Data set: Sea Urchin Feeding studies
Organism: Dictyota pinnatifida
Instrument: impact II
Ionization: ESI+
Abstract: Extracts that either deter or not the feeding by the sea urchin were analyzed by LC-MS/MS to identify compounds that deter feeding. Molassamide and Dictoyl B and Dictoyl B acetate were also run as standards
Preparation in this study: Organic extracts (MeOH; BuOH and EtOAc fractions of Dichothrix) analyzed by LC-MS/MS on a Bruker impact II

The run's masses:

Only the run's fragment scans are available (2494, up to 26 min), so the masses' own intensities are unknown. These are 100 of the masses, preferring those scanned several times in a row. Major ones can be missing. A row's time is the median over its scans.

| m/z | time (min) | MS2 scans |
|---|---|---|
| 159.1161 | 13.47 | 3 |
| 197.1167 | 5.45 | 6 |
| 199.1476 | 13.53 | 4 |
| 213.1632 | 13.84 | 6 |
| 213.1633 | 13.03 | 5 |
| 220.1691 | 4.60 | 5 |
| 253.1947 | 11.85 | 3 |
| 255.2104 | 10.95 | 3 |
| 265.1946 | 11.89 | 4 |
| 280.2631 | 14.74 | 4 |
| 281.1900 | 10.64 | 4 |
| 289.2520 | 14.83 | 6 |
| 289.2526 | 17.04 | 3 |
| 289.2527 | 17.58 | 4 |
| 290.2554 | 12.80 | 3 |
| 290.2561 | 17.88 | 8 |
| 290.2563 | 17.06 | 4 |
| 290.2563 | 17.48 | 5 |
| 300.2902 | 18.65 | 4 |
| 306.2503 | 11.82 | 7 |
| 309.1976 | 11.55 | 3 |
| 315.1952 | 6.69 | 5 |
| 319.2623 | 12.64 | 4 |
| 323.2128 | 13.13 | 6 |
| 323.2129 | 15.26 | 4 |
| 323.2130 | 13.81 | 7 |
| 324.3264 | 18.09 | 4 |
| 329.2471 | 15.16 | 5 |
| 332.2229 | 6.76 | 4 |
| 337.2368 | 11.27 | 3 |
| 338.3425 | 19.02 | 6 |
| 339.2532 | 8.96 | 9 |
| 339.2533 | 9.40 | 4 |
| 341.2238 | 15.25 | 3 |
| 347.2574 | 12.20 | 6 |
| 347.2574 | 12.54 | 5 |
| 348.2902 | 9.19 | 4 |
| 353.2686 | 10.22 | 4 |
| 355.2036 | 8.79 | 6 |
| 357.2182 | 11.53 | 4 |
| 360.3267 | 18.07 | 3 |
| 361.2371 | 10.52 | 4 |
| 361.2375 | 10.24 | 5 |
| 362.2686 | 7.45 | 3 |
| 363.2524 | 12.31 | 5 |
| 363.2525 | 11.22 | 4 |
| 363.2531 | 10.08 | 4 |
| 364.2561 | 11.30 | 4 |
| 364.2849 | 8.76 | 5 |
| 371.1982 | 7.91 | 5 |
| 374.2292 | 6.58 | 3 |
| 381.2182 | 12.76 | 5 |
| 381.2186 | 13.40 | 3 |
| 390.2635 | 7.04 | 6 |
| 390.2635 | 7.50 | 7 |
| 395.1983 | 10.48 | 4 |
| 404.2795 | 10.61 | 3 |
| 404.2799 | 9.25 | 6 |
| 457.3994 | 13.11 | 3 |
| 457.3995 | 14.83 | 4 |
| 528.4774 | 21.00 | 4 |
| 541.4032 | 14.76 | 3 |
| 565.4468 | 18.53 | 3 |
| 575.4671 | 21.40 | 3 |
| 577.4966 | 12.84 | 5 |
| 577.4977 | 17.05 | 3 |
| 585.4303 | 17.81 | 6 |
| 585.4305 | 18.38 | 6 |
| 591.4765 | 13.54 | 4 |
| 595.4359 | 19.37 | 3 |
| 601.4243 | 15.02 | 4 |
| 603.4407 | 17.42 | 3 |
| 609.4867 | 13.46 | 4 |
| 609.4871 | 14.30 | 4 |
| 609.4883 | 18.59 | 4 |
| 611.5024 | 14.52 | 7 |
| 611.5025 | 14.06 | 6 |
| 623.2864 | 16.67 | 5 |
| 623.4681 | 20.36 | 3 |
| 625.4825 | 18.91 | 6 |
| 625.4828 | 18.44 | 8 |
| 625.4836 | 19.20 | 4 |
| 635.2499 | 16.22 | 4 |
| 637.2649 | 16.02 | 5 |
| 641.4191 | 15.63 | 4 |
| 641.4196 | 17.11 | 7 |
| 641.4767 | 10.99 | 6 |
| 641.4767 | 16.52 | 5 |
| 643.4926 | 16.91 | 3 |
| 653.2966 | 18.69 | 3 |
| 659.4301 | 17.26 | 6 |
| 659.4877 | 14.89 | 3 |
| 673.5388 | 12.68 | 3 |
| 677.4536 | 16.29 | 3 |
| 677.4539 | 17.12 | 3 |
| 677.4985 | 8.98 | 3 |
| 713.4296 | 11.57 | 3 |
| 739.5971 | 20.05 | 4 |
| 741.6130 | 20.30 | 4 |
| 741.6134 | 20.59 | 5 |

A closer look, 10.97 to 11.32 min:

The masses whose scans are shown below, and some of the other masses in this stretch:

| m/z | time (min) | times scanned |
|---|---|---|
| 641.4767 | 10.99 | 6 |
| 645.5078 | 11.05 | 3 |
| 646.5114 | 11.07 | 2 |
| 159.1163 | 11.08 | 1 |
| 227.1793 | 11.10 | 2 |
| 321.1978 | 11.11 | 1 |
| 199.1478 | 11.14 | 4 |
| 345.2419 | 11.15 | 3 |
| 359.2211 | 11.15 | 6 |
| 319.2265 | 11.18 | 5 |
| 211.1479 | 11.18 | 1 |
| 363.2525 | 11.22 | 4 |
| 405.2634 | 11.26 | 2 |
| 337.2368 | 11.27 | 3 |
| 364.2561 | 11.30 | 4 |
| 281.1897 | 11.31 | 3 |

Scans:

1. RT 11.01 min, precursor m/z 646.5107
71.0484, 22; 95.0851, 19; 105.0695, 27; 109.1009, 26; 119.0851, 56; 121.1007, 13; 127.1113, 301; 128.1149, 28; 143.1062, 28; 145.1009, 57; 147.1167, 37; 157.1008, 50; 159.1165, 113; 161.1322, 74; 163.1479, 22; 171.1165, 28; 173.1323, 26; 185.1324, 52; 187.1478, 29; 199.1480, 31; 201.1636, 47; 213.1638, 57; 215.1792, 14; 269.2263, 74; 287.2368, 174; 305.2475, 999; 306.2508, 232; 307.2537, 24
Ion formula C40H69O6+; adduct and structure open. The selected precursor is its M+1 isotope peak.

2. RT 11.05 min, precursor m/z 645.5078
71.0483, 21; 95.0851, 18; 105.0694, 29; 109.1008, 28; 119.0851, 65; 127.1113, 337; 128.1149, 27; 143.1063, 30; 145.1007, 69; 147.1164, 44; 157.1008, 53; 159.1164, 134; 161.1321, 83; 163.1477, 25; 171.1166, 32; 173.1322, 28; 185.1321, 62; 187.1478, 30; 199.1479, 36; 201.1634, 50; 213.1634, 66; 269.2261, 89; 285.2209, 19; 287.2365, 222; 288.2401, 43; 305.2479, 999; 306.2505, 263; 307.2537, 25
Ion formula C40H69O6+; adduct and structure open. Class: Prenol lipids.
Peaks: 119.0851 = C9H11+; 161.1321 = C12H17+; 201.1634 = C15H21+; 213.1634 = C16H21+; 269.2261 = C20H29+; 287.2365 = C20H31O+; 305.2479 = C20H33O2+

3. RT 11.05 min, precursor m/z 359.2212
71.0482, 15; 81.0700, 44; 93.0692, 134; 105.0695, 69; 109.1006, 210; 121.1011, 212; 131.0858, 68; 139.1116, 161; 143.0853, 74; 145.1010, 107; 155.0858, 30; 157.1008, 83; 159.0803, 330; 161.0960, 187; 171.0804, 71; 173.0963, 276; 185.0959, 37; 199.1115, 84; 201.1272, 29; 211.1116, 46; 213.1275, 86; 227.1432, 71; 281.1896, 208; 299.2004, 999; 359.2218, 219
Ion formula C22H31O4+; adduct and structure open.
Peaks: 81.0700 = C6H9+; 93.0692 = C7H9+; 105.0695 = C8H9+; 109.1006 = C8H13+; 139.1116 = C9H15O+; 159.0803 = C11H11O+; 161.0960 = C11H13O+; 171.0804 = C12H11O+; 173.0963 = C12H13O+; 199.1115 = C14H15O+; 211.1116 = C15H15O+; 213.1275 = C15H17O+; 227.1432 = C16H19O+; 281.1896 = C20H25O+; 299.2004 = C20H27O2+; 359.2218 = C22H31O4+ precursor

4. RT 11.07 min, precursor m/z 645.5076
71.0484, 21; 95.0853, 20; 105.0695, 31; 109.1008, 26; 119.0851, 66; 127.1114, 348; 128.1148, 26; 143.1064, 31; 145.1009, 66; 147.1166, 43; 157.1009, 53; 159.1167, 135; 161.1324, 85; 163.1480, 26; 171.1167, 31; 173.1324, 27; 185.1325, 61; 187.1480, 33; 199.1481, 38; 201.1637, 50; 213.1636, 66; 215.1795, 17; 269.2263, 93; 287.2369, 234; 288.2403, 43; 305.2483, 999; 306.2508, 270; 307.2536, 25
Ion formula C40H69O6+; adduct and structure open.

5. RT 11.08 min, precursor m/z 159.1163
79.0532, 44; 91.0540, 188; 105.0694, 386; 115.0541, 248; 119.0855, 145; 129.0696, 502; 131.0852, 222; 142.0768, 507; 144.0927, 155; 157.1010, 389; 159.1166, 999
Ion formula probably C12H15+.
Peaks: 79.0532 = C6H7+; 91.0540 = C7H7+; 105.0694 = C8H9+; 115.0541 = C9H7+; 119.0855 = C9H11+; 129.0696 = C10H9+; 144.0927 = C11H12+•

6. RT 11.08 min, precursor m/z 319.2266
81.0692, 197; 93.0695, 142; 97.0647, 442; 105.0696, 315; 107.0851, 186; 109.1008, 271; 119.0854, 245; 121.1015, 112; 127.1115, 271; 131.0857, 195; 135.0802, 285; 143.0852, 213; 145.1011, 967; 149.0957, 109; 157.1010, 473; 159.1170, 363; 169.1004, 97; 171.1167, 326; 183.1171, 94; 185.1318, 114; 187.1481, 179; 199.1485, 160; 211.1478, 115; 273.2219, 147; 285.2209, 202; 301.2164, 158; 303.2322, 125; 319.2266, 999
Ion formula C20H31O3+; adduct and structure open.
Peaks: 81.0692 = C6H9+; 93.0695 = C7H9+; 97.0647 = C6H9O+; 105.0696 = C8H9+; 107.0851 = C8H11+; 109.1008 = C8H13+; 119.0854 = C9H11+; 135.0802 = C9H11O+; 149.0957 = C10H13O+; 273.2219 = C19H29O+; 301.2164 = C20H29O2+; 319.2266 = C20H31O3+ precursor

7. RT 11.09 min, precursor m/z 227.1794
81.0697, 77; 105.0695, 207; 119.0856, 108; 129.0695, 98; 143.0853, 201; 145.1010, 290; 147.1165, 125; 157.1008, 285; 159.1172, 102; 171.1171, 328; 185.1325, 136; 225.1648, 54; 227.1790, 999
Ion formula C17H23+; adduct and structure open.
Chance of each structure for C17H24O [M+H-H2O]+: 24% 1,1,4a,6-tetramethyl-3,4,9,9a-tetrahydro-2H-fluoren-9-ol, Cc1ccc2c(c1)C1(C)CCCC(C)(C)C1C2O; 4% 1,4a,7-trimethyl-2,3,4,9,10,10a-hexahydrophenanthren-1-ol, Cc1ccc2c(c1)CCC1C(C)(O)CCCC21C; 4% 1,4a,6-trimethyl-2,3,4,9,10,10a-hexahydrophenanthren-1-ol, Cc1ccc2c(c1)C1(C)CCCC(C)(O)C1CC2; 3% Cc1ccc2c(c1)CCC(C)(O)CCC1(C)CC21; 3% 1,1,4a,9-tetramethyl-2,3,4,9a-tetrahydrofluoren-9-ol, CC1(C)CCCC2(C)c3ccccc3C(C)(O)C12; 62% none of these
Peaks: 81.0697 = C6H9+; 105.0695 = C8H9+; 119.0856 = C9H11+; 129.0695 = C10H9+; 227.1790 = C17H23+ precursor

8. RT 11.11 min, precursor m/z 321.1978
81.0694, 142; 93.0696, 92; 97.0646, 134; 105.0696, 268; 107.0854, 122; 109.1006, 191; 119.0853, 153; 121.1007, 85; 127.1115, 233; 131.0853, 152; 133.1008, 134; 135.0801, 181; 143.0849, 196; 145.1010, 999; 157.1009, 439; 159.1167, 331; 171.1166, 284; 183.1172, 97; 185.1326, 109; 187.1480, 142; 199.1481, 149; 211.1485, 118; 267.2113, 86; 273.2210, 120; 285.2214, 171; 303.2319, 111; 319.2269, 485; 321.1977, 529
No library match. No formula scored well. Mass differences fit HCl to 285.2214. Low-mass fragments fit 135.0801 C9H11O+, 119.0853 C9H11+, 109.1006 C8H13+, 107.0854 C8H11+, 105.0696 C8H9+, 97.0646 C6H9O+, 93.0696 C7H9+, 81.0694 C6H9+.

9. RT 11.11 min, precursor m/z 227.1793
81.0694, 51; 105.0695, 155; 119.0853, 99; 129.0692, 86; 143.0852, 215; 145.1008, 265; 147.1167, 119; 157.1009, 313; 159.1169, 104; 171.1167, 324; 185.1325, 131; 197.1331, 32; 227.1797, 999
Ion formula C17H23+; adduct and structure open.
Chance of each structure for C17H24O [M+H-H2O]+: 24% 1,1,4a,6-tetramethyl-3,4,9,9a-tetrahydro-2H-fluoren-9-ol, Cc1ccc2c(c1)C1(C)CCCC(C)(C)C1C2O; 4% 1,4a,7-trimethyl-2,3,4,9,10,10a-hexahydrophenanthren-1-ol, Cc1ccc2c(c1)CCC1C(C)(O)CCCC21C; 4% 1,4a,6-trimethyl-2,3,4,9,10,10a-hexahydrophenanthren-1-ol, Cc1ccc2c(c1)C1(C)CCCC(C)(O)C1CC2; 3% Cc1ccc2c(c1)CCC(C)(O)CCC1(C)CC21; 3% 1,1,4a,9-tetramethyl-2,3,4,9a-tetrahydrofluoren-9-ol, CC1(C)CCCC2(C)c3ccccc3C(C)(O)C12; 62% none of these
Peaks: 81.0694 = C6H9+; 105.0695 = C8H9+; 119.0853 = C9H11+; 129.0692 = C10H9+; 227.1797 = C17H23+ precursor

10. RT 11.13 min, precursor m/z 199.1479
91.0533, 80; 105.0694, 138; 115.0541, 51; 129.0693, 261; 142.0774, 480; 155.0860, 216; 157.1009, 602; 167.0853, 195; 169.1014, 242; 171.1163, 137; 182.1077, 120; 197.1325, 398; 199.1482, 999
Ion formula C15H19+; adduct and structure open.
Peaks: 91.0533 = C7H7+; 105.0694 = C8H9+; 115.0541 = C9H7+; 129.0693 = C10H9+; 142.0774 = C11H10+•; 155.0860 = C12H11+

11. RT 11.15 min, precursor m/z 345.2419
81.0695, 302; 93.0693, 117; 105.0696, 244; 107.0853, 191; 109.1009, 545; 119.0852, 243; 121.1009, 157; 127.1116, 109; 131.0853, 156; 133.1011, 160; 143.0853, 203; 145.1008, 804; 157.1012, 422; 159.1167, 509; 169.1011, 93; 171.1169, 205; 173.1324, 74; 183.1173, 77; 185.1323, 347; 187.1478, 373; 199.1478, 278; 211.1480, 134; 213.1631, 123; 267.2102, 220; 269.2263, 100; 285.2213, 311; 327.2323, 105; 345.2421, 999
Ion formula C22H33O3+; adduct and structure open.
Peaks: 81.0695 = C6H9+; 93.0693 = C7H9+; 105.0696 = C8H9+; 107.0853 = C8H11+; 109.1009 = C8H13+; 119.0852 = C9H11+; 213.1631 = C16H21+; 267.2102 = C20H27+; 269.2263 = C20H29+; 285.2213 = C20H29O+; 327.2323 = C22H31O2+; 345.2421 = C22H33O3+ precursor

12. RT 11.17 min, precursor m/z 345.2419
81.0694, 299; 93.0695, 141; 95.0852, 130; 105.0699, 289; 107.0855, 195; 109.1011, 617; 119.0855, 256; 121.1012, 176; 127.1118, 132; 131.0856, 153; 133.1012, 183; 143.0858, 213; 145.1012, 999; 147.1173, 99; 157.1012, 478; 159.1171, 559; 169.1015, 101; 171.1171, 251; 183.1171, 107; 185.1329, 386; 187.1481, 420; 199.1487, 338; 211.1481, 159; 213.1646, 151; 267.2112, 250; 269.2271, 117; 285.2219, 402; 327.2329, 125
Ion formula C22H33O3+; adduct and structure open.
Peaks: 81.0694 = C6H9+; 93.0695 = C7H9+; 95.0852 = C7H11+; 105.0699 = C8H9+; 107.0855 = C8H11+; 109.1011 = C8H13+; 119.0855 = C9H11+; 267.2112 = C20H27+; 285.2219 = C20H29O+

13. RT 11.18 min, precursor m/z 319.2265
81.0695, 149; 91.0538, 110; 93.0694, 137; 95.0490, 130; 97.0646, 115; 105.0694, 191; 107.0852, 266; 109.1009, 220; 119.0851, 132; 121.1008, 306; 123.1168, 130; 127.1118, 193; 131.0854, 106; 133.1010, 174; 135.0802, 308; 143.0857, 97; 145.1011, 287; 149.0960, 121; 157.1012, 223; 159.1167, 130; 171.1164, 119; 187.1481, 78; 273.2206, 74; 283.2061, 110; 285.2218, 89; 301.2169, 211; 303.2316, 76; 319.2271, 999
Ion formula C20H31O3+; adduct and structure open.
Peaks: 81.0695 = C6H9+; 91.0538 = C7H7+; 93.0694 = C7H9+; 95.0490 = C6H7O+; 97.0646 = C6H9O+; 105.0694 = C8H9+; 107.0852 = C8H11+; 109.1009 = C8H13+; 119.0851 = C9H11+; 123.1168 = C9H15+; 135.0802 = C9H11O+; 149.0960 = C10H13O+; 273.2206 = C19H29O+; 283.2061 = C20H27O+; 301.2169 = C20H29O2+; 319.2271 = C20H31O3+ precursor

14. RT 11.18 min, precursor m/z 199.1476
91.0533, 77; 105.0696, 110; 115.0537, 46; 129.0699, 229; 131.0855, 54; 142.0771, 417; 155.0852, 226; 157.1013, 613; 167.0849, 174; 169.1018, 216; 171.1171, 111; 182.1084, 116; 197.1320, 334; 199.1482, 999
Ion formula C15H19+; adduct and structure open.
Peaks: 91.0533 = C7H7+; 105.0696 = C8H9+; 115.0537 = C9H7+; 129.0699 = C10H9+; 142.0771 = C11H10+•; 155.0852 = C12H11+

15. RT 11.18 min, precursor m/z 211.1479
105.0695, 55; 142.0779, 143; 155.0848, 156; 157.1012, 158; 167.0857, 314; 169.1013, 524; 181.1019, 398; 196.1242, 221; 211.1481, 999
Ion formula C16H19+; adduct and structure open.
Peaks: 105.0695 = C8H9+; 142.0779 = C11H10+•; 155.0848 = C12H11+; 167.0857 = C13H11+; 196.1242 = C15H16+•

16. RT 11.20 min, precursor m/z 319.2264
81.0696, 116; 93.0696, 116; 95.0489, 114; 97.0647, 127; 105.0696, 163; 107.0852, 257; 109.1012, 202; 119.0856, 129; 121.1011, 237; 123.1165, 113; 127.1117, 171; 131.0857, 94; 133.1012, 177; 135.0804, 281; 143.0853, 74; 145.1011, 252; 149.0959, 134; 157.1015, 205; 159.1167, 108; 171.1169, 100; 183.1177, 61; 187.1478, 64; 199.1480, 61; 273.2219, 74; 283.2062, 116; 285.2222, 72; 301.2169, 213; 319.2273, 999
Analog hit: FA 18:2;O3 | [M+H-2H2O]+ | delta +26.0157 | +C2H2. That gives C20H31O3+. The formula is firmer than the structure.
Peaks: 81.0696 = C6H9+; 93.0696 = C7H9+; 95.0489 = C6H7O+; 97.0647 = C6H9O+; 105.0696 = C8H9+; 107.0852 = C8H11+; 109.1012 = C8H13+; 119.0856 = C9H11+; 123.1165 = C9H15+; 135.0804 = C9H11O+; 149.0959 = C10H13O+; 273.2219 = C19H29O+; 283.2062 = C20H27O+; 301.2169 = C20H29O2+; 319.2273 = C20H31O3+ precursor

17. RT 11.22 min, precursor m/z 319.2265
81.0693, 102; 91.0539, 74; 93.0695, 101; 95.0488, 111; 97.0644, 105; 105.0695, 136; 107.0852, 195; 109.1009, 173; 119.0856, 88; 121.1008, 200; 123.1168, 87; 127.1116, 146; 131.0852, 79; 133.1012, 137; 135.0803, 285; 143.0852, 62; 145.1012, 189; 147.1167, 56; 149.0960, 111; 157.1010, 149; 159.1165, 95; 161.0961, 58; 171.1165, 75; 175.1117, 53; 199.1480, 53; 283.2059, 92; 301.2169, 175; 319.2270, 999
Ion formula C20H31O3+; adduct and structure open.
Peaks: 81.0693 = C6H9+; 91.0539 = C7H7+; 93.0695 = C7H9+; 95.0488 = C6H7O+; 97.0644 = C6H9O+; 105.0695 = C8H9+; 107.0852 = C8H11+; 109.1009 = C8H13+; 119.0856 = C9H11+; 123.1168 = C9H15+; 135.0803 = C9H11O+; 149.0960 = C10H13O+; 161.0961 = C11H13O+; 175.1117 = C12H15O+; 283.2059 = C20H27O+; 301.2169 = C20H29O2+; 319.2270 = C20H31O3+ precursor

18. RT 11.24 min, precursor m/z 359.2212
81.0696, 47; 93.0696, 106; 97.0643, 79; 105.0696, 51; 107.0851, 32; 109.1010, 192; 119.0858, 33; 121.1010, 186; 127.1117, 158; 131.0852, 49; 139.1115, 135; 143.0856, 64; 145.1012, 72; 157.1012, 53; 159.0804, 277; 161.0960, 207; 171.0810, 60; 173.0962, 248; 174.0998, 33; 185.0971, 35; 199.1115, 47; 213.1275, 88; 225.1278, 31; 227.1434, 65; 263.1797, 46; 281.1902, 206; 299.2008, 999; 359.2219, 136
Ion formula C22H31O4+; adduct and structure open.
Peaks: 81.0696 = C6H9+; 93.0696 = C7H9+; 97.0643 = C6H9O+; 105.0696 = C8H9+; 109.1010 = C8H13+; 139.1115 = C9H15O+; 159.0804 = C11H11O+; 161.0960 = C11H13O+; 171.0810 = C12H11O+; 173.0962 = C12H13O+; 199.1115 = C14H15O+; 213.1275 = C15H17O+; 227.1434 = C16H19O+; 263.1797 = C20H23+; 281.1902 = C20H25O+; 299.2008 = C20H27O2+; 359.2219 = C22H31O4+ precursor

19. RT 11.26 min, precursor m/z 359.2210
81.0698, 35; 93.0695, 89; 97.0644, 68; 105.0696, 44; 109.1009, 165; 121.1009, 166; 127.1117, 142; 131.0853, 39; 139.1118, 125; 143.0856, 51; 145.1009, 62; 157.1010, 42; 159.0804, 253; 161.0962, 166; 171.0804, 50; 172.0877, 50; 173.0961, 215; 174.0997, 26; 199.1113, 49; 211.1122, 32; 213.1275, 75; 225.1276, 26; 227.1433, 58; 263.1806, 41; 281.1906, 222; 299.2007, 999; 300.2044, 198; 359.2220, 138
Ion formula C22H31O4+; adduct and structure open.
Peaks: 93.0695 = C7H9+; 97.0644 = C6H9O+; 105.0696 = C8H9+; 109.1009 = C8H13+; 139.1118 = C9H15O+; 159.0804 = C11H11O+; 161.0962 = C11H13O+; 171.0804 = C12H11O+; 173.0961 = C12H13O+; 199.1113 = C14H15O+; 213.1275 = C15H17O+; 227.1433 = C16H19O+; 281.1906 = C20H25O+; 299.2007 = C20H27O2+; 359.2220 = C22H31O4+ precursor

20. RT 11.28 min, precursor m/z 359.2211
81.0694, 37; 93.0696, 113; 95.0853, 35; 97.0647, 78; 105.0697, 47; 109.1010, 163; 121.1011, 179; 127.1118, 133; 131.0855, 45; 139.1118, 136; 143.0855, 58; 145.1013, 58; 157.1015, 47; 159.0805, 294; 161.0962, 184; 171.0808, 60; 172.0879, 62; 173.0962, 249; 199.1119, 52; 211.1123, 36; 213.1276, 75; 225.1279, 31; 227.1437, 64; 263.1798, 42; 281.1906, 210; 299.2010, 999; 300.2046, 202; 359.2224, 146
Ion formula C22H31O4+; adduct and structure open.
Peaks: 93.0696 = C7H9+; 97.0647 = C6H9O+; 105.0697 = C8H9+; 109.1010 = C8H13+; 139.1118 = C9H15O+; 159.0805 = C11H11O+; 161.0962 = C11H13O+; 171.0808 = C12H11O+; 173.0962 = C12H13O+; 199.1119 = C14H15O+; 213.1276 = C15H17O+; 263.1798 = C20H23+; 281.1906 = C20H25O+; 299.2010 = C20H27O2+; 359.2224 = C22H31O4+ precursor

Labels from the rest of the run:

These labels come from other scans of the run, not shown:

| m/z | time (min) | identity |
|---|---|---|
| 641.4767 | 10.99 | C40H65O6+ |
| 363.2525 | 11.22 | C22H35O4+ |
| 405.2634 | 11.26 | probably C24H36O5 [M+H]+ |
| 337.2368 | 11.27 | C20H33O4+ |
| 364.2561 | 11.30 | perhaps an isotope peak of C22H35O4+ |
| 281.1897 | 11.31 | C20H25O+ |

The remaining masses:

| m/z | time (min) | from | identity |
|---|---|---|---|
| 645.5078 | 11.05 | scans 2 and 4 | C40H69O6+ |
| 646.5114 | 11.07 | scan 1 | perhaps an isotope peak of C40H69O6+ |
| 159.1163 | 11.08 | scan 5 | tentatively C12H15+ |
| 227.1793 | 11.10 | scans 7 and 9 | C17H23+ |
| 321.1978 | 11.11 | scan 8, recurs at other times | unknown (perhaps background, or a peak's tail) |
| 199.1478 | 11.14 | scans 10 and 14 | C15H19+ |
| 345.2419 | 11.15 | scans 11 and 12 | C22H33O3+ |
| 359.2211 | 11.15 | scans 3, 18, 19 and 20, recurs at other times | C22H31O4+ (perhaps background, or a peak's tail) |
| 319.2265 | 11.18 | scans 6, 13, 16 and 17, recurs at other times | C20H31O3+ (perhaps background, or a peak's tail) |
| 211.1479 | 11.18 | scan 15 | C16H19+ |